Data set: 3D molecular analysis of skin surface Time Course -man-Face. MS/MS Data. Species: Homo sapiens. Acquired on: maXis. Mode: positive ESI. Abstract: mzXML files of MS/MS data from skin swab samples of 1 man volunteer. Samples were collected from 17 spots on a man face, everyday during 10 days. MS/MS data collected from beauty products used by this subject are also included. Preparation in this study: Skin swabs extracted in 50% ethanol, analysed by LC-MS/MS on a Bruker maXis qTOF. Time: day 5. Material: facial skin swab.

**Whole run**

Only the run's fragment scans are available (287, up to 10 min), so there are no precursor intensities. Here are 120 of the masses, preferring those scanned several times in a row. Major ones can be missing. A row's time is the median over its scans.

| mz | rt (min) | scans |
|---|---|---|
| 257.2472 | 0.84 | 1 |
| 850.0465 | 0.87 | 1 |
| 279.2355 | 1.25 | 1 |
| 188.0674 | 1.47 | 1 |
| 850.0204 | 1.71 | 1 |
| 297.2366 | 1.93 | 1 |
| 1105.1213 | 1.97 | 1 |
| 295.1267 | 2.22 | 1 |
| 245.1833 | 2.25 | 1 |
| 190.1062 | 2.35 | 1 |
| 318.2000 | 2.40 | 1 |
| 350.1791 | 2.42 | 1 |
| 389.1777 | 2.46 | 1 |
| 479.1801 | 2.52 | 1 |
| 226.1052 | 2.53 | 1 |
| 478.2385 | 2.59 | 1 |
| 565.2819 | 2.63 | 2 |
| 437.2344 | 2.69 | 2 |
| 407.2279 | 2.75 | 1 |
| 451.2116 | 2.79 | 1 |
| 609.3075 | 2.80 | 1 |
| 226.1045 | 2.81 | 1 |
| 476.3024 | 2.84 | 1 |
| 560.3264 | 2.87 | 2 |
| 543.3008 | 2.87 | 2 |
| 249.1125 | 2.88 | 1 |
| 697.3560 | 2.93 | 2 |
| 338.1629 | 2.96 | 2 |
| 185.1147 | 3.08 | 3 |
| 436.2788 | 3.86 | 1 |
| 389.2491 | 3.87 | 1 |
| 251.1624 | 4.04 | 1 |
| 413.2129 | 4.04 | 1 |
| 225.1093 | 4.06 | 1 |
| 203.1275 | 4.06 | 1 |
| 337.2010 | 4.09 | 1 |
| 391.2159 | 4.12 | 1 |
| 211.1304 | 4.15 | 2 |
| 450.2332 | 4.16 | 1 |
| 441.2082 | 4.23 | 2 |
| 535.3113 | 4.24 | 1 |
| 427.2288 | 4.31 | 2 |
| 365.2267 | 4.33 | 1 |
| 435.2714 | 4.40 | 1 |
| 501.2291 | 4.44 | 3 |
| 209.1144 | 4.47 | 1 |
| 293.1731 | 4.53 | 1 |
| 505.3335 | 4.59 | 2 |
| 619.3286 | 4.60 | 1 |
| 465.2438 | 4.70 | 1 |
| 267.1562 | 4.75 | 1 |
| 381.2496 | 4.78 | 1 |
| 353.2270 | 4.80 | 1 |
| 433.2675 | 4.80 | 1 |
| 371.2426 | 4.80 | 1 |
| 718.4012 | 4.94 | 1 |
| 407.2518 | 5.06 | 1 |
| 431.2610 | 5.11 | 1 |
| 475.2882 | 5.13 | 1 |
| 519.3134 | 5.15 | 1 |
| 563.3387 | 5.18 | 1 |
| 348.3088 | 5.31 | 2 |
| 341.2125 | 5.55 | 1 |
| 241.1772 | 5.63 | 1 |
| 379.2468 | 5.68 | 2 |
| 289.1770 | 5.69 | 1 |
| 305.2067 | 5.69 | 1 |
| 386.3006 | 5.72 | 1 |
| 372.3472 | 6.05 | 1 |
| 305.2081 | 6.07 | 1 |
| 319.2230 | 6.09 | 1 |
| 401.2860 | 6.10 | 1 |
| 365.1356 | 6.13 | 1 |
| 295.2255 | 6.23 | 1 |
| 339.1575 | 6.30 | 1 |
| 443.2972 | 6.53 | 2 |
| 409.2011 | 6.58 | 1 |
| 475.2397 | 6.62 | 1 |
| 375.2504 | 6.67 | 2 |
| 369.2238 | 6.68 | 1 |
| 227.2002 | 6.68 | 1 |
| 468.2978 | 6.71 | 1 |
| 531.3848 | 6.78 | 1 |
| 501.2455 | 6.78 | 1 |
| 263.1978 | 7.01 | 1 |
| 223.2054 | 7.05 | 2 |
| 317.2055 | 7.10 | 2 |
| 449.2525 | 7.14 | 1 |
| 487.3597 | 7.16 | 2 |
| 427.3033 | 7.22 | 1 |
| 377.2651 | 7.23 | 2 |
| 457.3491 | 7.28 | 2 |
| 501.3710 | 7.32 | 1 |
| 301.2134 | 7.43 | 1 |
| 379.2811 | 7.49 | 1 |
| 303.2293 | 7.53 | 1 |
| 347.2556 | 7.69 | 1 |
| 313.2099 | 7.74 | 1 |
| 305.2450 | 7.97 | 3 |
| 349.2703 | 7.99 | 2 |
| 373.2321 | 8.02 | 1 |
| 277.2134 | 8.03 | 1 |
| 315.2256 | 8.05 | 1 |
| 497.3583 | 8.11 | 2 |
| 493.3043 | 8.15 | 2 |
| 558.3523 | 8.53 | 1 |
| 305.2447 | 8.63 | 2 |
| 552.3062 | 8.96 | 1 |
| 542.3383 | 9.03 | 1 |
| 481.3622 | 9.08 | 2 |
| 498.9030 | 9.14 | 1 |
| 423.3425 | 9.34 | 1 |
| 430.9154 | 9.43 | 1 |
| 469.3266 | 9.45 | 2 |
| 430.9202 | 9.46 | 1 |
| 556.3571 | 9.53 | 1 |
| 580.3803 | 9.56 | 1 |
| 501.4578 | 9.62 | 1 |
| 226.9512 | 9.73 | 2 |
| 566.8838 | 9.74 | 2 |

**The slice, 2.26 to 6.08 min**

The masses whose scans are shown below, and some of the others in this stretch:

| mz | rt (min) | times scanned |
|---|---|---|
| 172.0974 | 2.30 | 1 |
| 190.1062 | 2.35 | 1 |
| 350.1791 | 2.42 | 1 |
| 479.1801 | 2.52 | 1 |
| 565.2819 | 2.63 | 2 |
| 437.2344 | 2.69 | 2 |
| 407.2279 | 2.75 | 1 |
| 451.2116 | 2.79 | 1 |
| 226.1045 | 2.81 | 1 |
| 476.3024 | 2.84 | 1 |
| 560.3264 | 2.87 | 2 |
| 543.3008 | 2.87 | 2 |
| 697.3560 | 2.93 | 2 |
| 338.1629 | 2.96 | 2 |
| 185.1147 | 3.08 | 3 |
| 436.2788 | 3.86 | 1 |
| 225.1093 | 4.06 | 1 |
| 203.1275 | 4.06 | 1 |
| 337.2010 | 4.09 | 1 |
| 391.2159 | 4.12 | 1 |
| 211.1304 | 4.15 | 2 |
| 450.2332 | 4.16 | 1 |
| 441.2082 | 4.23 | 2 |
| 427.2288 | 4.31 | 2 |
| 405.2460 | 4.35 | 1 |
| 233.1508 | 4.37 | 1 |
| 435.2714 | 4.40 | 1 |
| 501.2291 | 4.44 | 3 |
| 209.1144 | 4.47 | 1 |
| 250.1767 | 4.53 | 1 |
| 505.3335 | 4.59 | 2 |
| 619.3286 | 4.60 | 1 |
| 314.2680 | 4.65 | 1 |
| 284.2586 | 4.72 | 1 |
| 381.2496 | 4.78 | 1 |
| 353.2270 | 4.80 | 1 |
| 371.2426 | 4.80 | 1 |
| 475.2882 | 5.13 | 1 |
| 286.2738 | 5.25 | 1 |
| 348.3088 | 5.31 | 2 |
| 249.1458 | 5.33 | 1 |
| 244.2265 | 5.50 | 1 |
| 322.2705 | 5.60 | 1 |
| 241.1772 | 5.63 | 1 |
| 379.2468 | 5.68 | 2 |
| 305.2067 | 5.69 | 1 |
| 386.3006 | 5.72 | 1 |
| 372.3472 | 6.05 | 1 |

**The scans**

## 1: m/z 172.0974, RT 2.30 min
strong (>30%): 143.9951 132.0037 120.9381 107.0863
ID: Ion formula probably C8H14NO3+. Another ion of the same compound would help confirm this. Much of the strong signal is not assigned to this ion.

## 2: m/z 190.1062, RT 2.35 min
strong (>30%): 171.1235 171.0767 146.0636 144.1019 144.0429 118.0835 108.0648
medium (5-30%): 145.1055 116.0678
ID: Ion formula probably C8H16NO4+. Much of the strong signal is not assigned to this ion.

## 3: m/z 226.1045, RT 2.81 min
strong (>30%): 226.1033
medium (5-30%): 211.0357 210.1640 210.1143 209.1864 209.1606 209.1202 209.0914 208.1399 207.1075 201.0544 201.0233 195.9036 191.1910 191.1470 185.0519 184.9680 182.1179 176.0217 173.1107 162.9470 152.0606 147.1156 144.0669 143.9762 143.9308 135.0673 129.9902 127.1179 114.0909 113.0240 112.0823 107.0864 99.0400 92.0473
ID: Ion formula probably C9H17NNaO4+. Another ion of the same compound would help confirm this.

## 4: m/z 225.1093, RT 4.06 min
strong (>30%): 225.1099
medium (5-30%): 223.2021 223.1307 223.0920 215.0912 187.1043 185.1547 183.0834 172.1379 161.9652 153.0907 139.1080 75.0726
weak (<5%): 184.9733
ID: Ion formula probably C10H18NaO4+. Another ion of the same compound would help confirm this.

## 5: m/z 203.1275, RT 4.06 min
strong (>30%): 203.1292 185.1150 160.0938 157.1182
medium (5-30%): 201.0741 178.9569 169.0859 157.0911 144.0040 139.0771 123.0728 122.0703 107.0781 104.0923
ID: Ion formula probably C10H19O4+. A better scan would help confirm this.

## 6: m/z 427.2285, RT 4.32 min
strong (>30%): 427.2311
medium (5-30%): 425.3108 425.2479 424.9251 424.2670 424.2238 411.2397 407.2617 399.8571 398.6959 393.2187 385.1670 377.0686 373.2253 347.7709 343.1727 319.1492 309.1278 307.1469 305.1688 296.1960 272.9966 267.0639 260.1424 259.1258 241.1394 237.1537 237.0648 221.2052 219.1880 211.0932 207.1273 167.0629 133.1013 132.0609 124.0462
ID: Ion formula probably C21H34F2NaO5+. Another ion of the same compound would help confirm this.

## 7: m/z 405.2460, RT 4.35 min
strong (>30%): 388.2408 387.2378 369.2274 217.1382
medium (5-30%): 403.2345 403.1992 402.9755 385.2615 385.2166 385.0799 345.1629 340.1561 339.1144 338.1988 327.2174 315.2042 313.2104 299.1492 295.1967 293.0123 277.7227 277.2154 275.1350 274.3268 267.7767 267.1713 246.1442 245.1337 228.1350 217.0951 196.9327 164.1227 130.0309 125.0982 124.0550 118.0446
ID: Ion formula probably C21H35F2O5+. A better scan would help confirm this. Much of the strong signal is not assigned to this ion.

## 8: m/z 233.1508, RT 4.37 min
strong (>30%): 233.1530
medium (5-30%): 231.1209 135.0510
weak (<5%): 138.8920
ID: Ion formula probably C13H22NaO2+. Another ion of the same compound would help confirm this.

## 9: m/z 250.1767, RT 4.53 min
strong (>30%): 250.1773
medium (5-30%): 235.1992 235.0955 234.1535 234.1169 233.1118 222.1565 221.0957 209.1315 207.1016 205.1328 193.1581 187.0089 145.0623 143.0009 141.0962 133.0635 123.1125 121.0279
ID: Ion formula probably C13H25NNaO2+. Another ion of the same compound would help confirm this. Much of the strong signal is not assigned to this ion.

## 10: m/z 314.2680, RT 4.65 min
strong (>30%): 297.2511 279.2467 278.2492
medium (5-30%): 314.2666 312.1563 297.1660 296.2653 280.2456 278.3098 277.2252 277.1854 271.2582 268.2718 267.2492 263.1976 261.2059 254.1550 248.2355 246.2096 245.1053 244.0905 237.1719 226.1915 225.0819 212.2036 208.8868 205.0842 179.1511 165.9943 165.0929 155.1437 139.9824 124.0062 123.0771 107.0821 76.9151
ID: Ion formula probably C18H36NO3+. Much of the strong signal is not assigned to this ion.

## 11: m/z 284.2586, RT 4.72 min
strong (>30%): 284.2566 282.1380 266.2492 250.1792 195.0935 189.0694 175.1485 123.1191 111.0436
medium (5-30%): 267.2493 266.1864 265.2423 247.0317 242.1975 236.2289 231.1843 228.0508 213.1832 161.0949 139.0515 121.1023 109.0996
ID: Ion formula probably C17H34NO2+.

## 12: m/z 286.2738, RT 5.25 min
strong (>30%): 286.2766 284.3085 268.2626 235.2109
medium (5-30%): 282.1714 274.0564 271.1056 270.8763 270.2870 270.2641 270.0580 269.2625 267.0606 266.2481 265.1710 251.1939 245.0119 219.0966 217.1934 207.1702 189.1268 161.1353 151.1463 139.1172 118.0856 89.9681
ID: Ion formula probably C17H36NO2+. Much of the strong signal is not assigned to this ion.

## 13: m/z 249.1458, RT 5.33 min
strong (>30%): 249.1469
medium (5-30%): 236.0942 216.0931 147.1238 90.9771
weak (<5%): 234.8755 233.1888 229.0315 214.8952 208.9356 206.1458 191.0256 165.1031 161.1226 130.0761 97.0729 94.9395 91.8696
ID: Ion formula probably C13H22NaO3+. Another ion of the same compound would help confirm this.

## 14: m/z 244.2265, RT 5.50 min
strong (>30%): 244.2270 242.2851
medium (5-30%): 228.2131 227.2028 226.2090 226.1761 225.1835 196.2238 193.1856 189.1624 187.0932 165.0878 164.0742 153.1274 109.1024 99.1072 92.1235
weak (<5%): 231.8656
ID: Ion formula probably C14H30NO2+. A better scan would help confirm this.

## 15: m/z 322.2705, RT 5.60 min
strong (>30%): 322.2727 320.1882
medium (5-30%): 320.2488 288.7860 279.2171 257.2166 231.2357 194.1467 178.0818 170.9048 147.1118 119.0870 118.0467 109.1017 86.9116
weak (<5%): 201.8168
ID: Ion formula probably C18H37NNaO2+. Another ion of the same compound would help confirm this.

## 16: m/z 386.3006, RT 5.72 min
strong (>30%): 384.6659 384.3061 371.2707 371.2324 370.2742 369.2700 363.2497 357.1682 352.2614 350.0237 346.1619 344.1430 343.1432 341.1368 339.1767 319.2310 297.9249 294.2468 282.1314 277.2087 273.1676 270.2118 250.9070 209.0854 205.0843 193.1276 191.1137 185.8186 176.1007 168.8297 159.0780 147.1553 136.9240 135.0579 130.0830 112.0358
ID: Ion formula probably C20H40N3O4+. A better scan would help confirm this. Much of the strong signal is not assigned to this ion.

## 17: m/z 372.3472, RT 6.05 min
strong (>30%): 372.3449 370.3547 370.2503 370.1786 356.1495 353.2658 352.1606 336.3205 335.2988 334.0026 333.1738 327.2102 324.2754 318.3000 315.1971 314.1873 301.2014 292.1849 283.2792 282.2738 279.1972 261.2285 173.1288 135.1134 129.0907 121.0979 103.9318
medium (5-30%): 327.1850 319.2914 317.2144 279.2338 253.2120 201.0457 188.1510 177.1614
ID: Ion formula probably C22H46NO3+. A better scan would help confirm this. Much of the strong signal is not assigned to this ion.

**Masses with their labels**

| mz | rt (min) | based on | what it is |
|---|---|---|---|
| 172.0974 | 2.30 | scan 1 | tentatively C8H14NO3+ (the spectrum may be mixed) |
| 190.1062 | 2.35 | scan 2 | tentatively C8H16NO4+ (the spectrum may be mixed) |
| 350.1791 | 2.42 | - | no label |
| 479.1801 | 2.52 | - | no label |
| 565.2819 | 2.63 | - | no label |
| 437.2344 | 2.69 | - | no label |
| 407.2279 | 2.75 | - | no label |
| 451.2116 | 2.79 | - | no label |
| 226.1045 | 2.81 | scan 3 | tentatively C9H17NNaO4+ |
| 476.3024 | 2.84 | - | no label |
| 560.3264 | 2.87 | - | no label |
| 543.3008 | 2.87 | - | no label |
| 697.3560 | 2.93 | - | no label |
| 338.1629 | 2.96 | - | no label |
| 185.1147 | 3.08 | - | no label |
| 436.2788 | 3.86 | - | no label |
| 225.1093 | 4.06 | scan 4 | tentatively C10H18NaO4+ |
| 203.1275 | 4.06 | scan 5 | tentatively C10H19O4+ |
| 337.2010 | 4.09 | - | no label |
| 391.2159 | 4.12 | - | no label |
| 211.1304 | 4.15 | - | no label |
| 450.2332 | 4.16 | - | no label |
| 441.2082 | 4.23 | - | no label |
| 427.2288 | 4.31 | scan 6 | tentatively C21H34F2NaO5+ |
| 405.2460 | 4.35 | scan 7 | tentatively C21H35F2O5+ (the spectrum may be mixed) |
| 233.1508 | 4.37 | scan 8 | tentatively C13H22NaO2+ |
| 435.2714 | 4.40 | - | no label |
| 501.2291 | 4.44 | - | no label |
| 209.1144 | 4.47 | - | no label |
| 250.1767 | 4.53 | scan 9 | tentatively C13H25NNaO2+ (the spectrum may be mixed) |
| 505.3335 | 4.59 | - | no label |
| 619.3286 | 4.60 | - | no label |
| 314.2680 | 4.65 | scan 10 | tentatively C18H36NO3+ (the spectrum may be mixed) |
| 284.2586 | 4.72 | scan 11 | tentatively C17H34NO2+ |
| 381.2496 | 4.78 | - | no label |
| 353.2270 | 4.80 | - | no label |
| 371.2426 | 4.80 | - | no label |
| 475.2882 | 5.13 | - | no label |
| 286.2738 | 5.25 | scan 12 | tentatively C17H36NO2+ (the spectrum may be mixed) |
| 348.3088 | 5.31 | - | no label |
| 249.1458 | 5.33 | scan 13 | tentatively C13H22NaO3+ |
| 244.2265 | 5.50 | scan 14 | tentatively C14H30NO2+ |
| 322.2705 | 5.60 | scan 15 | tentatively C18H37NNaO2+ |
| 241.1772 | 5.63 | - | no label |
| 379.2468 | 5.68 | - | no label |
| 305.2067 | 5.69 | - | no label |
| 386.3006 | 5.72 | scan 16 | tentatively C20H40N3O4+ (the spectrum may be mixed) |
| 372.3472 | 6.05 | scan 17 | tentatively C22H46NO3+ (the spectrum may be mixed) |